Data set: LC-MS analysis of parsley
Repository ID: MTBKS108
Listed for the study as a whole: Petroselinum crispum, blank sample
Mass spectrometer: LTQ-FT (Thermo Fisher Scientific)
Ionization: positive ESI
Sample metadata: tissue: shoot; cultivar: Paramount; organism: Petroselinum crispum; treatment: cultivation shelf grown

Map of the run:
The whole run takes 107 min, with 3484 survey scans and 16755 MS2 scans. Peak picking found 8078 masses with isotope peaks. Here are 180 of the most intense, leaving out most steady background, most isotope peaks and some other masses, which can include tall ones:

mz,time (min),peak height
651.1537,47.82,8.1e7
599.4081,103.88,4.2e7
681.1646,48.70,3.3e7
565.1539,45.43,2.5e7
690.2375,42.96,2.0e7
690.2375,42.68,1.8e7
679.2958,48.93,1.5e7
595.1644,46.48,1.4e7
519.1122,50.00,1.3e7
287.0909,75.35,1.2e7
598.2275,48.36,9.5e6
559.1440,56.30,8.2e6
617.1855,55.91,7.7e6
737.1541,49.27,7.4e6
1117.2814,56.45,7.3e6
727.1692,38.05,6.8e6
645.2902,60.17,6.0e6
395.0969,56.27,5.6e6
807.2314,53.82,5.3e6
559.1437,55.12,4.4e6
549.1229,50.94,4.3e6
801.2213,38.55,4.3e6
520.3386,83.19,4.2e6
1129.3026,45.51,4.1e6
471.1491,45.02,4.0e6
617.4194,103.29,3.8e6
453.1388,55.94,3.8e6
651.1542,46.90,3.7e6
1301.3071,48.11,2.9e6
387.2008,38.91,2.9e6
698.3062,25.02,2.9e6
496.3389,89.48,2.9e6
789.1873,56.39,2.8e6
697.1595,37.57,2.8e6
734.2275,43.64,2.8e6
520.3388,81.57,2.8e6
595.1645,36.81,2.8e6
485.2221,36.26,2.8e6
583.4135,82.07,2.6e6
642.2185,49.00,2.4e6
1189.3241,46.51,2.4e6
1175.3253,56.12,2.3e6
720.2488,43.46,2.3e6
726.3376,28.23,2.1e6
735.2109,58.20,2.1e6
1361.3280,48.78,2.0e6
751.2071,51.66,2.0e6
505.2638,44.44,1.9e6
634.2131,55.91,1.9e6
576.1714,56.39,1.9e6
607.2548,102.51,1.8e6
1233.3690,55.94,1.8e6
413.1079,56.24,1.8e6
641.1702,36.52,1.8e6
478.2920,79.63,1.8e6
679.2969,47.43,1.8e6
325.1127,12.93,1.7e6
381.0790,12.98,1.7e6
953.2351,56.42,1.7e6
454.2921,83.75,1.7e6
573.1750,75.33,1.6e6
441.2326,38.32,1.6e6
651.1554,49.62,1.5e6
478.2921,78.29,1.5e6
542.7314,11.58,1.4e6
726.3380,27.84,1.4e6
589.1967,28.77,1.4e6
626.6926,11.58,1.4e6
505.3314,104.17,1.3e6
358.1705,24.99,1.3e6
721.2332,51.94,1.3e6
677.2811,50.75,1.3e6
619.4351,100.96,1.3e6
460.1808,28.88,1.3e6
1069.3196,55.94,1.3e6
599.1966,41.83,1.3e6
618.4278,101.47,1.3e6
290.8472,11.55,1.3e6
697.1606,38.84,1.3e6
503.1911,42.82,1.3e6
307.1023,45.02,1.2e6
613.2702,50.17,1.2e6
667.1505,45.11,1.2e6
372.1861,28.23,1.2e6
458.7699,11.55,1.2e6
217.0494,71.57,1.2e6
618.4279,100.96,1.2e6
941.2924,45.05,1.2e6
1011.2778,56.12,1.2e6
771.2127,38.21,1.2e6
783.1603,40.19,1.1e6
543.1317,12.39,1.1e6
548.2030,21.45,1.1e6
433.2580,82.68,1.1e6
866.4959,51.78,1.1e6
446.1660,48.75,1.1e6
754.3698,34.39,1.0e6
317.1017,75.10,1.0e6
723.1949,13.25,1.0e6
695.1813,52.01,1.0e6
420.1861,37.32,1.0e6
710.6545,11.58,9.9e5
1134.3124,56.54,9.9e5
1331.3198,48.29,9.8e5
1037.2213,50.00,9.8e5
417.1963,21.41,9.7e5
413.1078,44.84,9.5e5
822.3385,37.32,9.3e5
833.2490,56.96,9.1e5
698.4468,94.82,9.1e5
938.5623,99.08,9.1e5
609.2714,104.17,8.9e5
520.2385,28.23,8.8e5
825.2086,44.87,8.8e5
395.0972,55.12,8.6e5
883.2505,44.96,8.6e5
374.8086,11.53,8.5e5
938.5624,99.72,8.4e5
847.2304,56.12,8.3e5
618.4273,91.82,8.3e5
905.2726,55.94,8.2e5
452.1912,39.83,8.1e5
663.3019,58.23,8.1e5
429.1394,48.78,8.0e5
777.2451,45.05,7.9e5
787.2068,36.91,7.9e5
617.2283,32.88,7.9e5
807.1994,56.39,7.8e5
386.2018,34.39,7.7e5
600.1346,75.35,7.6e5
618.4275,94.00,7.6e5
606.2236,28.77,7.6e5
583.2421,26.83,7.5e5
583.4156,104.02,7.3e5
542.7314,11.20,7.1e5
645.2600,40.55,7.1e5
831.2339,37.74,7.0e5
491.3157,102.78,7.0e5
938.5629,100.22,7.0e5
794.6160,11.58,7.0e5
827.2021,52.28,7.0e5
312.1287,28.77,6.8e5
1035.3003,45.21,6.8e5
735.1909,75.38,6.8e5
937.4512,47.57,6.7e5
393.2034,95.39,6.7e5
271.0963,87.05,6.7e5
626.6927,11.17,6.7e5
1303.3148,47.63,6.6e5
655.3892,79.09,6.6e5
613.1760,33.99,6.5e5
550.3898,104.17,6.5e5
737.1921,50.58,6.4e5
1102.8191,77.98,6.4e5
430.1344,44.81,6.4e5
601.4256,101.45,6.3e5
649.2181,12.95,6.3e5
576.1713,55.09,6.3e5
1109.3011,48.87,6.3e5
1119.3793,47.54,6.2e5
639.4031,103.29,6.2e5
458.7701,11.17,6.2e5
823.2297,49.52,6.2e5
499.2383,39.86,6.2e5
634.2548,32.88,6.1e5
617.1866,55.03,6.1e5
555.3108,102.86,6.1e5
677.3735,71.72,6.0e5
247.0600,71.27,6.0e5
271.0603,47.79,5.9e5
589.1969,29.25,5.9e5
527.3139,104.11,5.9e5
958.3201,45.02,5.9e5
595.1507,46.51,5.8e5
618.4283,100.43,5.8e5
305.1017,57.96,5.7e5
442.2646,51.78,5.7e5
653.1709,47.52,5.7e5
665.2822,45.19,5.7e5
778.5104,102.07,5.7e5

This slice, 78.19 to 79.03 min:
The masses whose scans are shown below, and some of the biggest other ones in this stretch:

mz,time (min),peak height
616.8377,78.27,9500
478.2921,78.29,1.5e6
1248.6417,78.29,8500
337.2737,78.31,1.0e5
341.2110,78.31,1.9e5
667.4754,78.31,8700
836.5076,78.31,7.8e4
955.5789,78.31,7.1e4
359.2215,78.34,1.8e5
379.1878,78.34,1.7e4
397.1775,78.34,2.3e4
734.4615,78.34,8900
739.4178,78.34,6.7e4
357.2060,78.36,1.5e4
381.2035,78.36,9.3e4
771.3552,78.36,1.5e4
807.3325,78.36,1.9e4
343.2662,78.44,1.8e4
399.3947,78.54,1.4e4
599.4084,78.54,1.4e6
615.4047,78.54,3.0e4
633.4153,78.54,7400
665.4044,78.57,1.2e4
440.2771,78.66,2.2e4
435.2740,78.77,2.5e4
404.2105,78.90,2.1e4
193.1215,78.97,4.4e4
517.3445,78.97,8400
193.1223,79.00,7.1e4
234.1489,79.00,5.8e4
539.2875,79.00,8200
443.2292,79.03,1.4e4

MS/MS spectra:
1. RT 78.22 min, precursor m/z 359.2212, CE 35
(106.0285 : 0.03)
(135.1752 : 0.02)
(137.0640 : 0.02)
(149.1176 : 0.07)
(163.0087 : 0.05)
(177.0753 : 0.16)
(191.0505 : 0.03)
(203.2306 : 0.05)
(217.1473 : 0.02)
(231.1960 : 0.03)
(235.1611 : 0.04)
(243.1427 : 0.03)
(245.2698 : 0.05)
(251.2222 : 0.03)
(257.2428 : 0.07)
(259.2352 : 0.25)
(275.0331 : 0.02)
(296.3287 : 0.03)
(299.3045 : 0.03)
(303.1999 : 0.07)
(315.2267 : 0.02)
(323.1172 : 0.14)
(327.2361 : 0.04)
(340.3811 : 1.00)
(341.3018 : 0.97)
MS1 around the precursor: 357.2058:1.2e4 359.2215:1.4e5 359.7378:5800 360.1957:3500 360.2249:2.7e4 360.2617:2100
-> Ion formula probably C22H31O4+. Another ion of the same compound would help confirm this. Some main peaks are unassigned, so the spectrum may be mixed.

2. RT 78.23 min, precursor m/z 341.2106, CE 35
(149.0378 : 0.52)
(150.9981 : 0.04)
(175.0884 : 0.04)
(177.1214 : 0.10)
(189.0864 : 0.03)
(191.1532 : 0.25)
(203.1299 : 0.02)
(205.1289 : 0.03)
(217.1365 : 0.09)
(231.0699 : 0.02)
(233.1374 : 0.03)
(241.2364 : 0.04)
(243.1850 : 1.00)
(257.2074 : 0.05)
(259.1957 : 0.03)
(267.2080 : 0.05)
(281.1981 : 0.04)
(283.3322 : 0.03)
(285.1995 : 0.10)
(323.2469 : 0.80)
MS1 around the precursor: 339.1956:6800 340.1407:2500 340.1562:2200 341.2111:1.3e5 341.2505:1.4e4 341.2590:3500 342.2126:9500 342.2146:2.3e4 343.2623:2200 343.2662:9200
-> Ion formula probably C22H29O3+. Another ion of the same compound would help confirm this. Some main peaks are unassigned, so the spectrum may be mixed.

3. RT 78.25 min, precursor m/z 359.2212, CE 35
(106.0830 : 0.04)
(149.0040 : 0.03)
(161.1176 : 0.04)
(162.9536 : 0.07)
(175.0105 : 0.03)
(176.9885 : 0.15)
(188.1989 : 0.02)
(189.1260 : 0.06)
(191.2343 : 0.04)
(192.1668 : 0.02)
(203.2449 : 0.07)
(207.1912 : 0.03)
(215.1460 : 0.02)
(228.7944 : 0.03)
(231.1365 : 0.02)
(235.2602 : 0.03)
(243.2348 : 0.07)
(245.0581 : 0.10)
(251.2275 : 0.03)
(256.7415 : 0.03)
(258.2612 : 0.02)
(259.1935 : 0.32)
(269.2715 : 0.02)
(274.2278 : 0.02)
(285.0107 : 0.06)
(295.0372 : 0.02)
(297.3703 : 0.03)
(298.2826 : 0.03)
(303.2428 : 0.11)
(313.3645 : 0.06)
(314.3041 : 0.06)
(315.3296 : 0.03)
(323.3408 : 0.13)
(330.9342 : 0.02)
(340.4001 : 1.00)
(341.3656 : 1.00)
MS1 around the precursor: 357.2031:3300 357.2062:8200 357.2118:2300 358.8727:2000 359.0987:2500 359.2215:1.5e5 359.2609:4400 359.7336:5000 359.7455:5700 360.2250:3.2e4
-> Ion formula probably C22H31O4+. Another ion of the same compound would help confirm this. Some main peaks are unassigned, so the spectrum may be mixed.

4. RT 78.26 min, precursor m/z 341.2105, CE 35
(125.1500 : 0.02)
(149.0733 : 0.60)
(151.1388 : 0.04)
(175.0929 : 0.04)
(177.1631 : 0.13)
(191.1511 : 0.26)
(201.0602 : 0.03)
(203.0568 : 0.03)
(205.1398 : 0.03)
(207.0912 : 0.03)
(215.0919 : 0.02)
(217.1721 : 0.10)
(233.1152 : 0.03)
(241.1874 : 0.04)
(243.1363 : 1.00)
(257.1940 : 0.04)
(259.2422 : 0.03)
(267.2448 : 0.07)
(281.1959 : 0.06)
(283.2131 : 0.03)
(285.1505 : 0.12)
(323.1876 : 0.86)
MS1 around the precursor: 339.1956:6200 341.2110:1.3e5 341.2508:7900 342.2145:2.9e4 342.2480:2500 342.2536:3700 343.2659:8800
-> Ion formula probably C22H29O3+. This scan alone may not settle the call. Some main peaks are unassigned, so the spectrum may be mixed.

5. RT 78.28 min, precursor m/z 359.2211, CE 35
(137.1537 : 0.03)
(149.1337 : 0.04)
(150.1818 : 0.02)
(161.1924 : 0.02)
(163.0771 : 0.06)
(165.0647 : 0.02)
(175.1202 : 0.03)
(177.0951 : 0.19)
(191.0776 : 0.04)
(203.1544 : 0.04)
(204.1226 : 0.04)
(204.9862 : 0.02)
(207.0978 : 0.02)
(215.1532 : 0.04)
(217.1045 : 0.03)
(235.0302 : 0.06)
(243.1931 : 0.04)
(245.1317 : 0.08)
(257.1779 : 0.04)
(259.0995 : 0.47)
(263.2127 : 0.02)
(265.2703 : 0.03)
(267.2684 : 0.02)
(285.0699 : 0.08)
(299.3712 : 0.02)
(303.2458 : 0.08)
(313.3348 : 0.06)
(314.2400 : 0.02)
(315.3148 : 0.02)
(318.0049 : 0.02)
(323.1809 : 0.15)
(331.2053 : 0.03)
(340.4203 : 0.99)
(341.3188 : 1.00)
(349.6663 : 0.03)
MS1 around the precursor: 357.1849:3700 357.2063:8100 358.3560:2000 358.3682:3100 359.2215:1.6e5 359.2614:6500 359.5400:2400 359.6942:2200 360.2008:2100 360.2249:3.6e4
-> Ion formula probably C22H31O4+. Another ion of the same compound would help confirm this. Some main peaks are unassigned, so the spectrum may be mixed.

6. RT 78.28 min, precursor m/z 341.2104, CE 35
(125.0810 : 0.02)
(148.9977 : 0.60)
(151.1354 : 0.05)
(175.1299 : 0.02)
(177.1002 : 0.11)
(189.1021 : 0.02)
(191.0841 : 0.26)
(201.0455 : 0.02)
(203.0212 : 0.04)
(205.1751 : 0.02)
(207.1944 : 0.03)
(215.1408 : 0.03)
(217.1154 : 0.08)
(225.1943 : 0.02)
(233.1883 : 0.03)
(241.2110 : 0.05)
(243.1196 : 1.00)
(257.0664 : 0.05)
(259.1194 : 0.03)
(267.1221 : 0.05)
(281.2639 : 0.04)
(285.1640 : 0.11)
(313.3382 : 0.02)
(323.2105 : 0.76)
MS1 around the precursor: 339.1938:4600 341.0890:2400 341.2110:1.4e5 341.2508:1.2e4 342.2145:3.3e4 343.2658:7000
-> Ion formula probably C22H29O3+. This scan alone may not settle the call. Some main peaks are unassigned, so the spectrum may be mixed.

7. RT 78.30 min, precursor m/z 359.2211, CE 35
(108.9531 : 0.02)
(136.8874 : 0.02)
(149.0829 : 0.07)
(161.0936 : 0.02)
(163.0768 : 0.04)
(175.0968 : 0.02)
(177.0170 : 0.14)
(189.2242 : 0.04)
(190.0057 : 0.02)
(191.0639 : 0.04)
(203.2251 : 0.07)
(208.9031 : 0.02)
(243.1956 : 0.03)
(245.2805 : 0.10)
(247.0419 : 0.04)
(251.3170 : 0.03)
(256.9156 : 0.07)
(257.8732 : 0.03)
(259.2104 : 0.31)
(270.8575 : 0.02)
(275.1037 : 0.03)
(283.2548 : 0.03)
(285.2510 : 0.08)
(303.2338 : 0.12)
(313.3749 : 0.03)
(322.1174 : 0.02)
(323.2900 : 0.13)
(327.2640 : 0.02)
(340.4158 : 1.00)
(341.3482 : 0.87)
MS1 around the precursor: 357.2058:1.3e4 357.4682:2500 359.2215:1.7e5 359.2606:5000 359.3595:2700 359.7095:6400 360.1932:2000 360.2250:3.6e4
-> Ion formula probably C22H31O4+. Another ion of the same compound would help confirm this. Some main peaks are unassigned, so the spectrum may be mixed.

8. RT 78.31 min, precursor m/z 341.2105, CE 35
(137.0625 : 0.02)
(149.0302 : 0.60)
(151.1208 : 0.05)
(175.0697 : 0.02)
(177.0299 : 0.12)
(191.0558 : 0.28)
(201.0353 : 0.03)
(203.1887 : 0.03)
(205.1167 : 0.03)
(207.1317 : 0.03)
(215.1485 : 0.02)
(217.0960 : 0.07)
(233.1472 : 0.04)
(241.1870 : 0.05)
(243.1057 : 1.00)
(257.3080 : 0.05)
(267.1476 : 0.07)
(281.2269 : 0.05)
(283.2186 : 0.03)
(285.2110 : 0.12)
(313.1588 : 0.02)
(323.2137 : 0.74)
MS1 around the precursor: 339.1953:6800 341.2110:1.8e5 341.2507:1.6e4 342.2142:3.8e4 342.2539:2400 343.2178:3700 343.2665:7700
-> Ion formula probably C22H29O3+. Another ion of the same compound would help confirm this. Some main peaks are unassigned, so the spectrum may be mixed.

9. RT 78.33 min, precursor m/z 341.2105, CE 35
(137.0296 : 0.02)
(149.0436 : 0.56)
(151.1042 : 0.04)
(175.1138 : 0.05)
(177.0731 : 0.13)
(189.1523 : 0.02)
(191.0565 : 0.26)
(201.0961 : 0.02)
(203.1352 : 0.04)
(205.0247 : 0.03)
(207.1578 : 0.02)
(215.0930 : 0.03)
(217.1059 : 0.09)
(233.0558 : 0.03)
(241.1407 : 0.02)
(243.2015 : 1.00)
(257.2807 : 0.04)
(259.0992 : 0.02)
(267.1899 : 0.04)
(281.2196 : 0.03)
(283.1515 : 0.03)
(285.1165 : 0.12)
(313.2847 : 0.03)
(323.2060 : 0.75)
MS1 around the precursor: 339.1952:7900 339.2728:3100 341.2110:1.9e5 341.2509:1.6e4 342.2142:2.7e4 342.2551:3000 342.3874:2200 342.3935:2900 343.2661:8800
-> Ion formula probably C22H29O3+. This scan alone may not settle the call. Some main peaks are unassigned, so the spectrum may be mixed.

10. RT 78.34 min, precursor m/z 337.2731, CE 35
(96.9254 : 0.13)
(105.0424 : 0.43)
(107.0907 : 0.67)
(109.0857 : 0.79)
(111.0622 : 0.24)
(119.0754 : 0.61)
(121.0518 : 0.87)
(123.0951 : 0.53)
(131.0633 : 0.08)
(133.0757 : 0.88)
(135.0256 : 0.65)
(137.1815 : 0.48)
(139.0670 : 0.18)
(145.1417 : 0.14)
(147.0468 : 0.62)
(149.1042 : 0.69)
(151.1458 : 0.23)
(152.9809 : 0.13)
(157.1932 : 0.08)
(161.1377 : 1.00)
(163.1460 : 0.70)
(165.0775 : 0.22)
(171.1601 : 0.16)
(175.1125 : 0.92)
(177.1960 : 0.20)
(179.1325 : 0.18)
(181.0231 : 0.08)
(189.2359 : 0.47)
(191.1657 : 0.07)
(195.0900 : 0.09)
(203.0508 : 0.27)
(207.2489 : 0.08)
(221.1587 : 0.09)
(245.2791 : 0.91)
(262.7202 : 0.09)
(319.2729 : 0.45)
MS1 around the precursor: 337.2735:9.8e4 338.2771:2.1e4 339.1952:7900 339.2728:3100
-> No confident formula. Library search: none.

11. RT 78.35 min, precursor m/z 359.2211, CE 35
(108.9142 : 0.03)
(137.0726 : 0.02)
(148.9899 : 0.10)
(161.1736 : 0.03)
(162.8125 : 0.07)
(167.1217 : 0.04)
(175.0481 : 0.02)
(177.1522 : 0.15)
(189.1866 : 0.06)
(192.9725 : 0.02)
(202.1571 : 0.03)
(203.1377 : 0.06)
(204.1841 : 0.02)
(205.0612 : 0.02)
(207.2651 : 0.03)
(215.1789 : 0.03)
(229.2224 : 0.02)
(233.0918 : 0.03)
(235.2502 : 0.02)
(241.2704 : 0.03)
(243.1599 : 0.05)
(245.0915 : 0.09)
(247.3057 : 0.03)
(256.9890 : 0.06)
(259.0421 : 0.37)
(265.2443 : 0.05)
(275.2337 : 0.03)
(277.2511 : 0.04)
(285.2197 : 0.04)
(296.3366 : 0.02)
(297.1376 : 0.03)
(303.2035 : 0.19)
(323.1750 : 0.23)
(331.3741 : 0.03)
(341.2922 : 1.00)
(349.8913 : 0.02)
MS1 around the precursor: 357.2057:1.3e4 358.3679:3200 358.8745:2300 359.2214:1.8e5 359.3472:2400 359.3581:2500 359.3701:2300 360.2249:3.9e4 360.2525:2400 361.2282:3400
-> Ion formula probably C22H31O4+. Another ion of the same compound would help confirm this. Some main peaks are unassigned, so the spectrum may be mixed.

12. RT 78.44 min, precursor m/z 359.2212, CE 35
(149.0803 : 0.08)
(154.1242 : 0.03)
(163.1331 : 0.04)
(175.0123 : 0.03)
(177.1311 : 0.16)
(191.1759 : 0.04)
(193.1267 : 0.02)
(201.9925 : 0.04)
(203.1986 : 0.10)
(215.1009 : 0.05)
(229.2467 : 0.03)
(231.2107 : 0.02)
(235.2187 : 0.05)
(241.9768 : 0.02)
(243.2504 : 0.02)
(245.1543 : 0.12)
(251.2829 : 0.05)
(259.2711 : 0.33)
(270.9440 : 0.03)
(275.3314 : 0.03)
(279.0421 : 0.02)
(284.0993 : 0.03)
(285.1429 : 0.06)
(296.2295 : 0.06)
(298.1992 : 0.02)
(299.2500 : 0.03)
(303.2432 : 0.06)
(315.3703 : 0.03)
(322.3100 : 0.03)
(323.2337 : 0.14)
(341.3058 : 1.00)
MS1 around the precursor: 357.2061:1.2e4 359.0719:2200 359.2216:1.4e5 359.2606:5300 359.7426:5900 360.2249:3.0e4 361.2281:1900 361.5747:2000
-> Ion formula probably C22H31O4+. Some main peaks are unassigned, so the spectrum may be mixed.

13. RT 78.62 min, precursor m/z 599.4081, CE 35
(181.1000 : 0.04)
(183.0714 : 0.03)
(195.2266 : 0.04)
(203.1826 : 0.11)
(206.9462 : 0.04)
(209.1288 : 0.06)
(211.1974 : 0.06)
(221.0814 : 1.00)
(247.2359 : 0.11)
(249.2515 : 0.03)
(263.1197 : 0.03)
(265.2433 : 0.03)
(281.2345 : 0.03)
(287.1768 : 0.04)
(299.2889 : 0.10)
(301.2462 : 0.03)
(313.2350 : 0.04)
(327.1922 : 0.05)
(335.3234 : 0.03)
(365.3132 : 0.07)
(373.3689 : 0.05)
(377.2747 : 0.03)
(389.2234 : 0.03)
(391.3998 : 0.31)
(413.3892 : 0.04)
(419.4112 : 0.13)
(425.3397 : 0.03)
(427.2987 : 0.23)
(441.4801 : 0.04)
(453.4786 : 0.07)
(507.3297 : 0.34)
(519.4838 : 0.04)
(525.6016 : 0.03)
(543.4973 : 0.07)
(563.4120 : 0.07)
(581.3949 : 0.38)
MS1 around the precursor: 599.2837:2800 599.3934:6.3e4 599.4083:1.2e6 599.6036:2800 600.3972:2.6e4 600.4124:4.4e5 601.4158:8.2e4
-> Ion formula probably C40H55O4+.

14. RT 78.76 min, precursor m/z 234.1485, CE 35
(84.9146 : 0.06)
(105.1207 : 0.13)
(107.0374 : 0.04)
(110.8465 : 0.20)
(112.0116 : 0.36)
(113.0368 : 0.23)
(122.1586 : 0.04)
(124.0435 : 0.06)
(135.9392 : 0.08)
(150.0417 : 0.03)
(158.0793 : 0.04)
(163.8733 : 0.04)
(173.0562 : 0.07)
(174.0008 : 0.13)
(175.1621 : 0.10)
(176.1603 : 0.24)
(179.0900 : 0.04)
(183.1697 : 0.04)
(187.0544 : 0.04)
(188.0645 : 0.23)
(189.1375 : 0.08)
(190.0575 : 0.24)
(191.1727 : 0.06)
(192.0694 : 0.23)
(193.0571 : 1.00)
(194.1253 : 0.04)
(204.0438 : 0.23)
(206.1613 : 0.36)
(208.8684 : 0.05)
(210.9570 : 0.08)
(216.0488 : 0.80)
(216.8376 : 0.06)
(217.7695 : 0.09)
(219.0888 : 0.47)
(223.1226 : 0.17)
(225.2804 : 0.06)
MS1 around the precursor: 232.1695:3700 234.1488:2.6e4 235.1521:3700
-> Ion formula probably C14H20NO2+. Some main peaks are unassigned, so the spectrum may be mixed.

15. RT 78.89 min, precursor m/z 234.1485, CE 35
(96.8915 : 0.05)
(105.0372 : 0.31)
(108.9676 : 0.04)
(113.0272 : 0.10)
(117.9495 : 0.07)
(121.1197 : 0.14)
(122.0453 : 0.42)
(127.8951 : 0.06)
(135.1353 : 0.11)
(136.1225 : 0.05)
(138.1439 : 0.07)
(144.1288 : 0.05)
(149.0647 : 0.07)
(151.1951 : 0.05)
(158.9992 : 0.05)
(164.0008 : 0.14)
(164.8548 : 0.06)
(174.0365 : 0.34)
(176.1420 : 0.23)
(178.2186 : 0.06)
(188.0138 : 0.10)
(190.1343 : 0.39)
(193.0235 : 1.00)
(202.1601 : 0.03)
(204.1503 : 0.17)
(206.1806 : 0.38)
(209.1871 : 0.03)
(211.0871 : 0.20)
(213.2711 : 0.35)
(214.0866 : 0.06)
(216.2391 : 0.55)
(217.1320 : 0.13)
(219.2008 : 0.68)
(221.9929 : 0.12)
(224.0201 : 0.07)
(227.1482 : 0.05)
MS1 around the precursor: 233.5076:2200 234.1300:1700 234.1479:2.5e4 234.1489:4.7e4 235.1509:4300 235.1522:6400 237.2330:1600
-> Ion formula probably C14H20NO2+. Some main peaks are unassigned, so the spectrum may be mixed.

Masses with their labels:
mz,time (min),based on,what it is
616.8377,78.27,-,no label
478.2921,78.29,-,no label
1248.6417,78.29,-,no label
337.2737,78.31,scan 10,no label
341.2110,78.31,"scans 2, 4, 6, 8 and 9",tentatively C22H29O3+ (the spectrum may be mixed)
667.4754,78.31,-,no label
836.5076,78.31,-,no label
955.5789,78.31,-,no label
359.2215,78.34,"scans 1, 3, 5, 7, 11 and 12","tentatively C22H31O4+ (the spectrum may be mixed), which with 381.2035, 397.1775, 739.4178 and 734.4615 fits [M+H]+ of C22H30O4"
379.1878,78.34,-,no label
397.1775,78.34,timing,probably [M+K]+ of the molecule that gives 359.2215 (tentatively C22H30O4)
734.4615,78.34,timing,probably [2M+NH4]+ of the molecule that gives 359.2215 (tentatively C22H30O4)
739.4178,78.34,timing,probably [2M+Na]+ of the molecule that gives 359.2215 (tentatively C22H30O4)
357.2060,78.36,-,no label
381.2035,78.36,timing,probably [M+Na]+ of the molecule that gives 359.2215 (tentatively C22H30O4)
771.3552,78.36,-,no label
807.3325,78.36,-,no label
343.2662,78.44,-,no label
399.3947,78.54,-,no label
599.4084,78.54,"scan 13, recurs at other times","tentatively C40H55O4+ (perhaps background, or a peak's tail)"
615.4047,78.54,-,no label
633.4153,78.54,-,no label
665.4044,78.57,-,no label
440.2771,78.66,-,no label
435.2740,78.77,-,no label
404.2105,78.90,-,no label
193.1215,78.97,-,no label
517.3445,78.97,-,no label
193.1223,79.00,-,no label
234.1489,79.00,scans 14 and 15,tentatively C14H20NO2+ (the spectrum may be mixed)
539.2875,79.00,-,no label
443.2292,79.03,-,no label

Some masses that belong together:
- At 78.34 min, 5 masses probably come from one molecule, C22H30O4: 359.2215 [M+H]+, 381.2035 [M+Na]+, 397.1775 [M+K]+, 739.4178 [2M+Na]+ and 734.4615 [2M+NH4]+.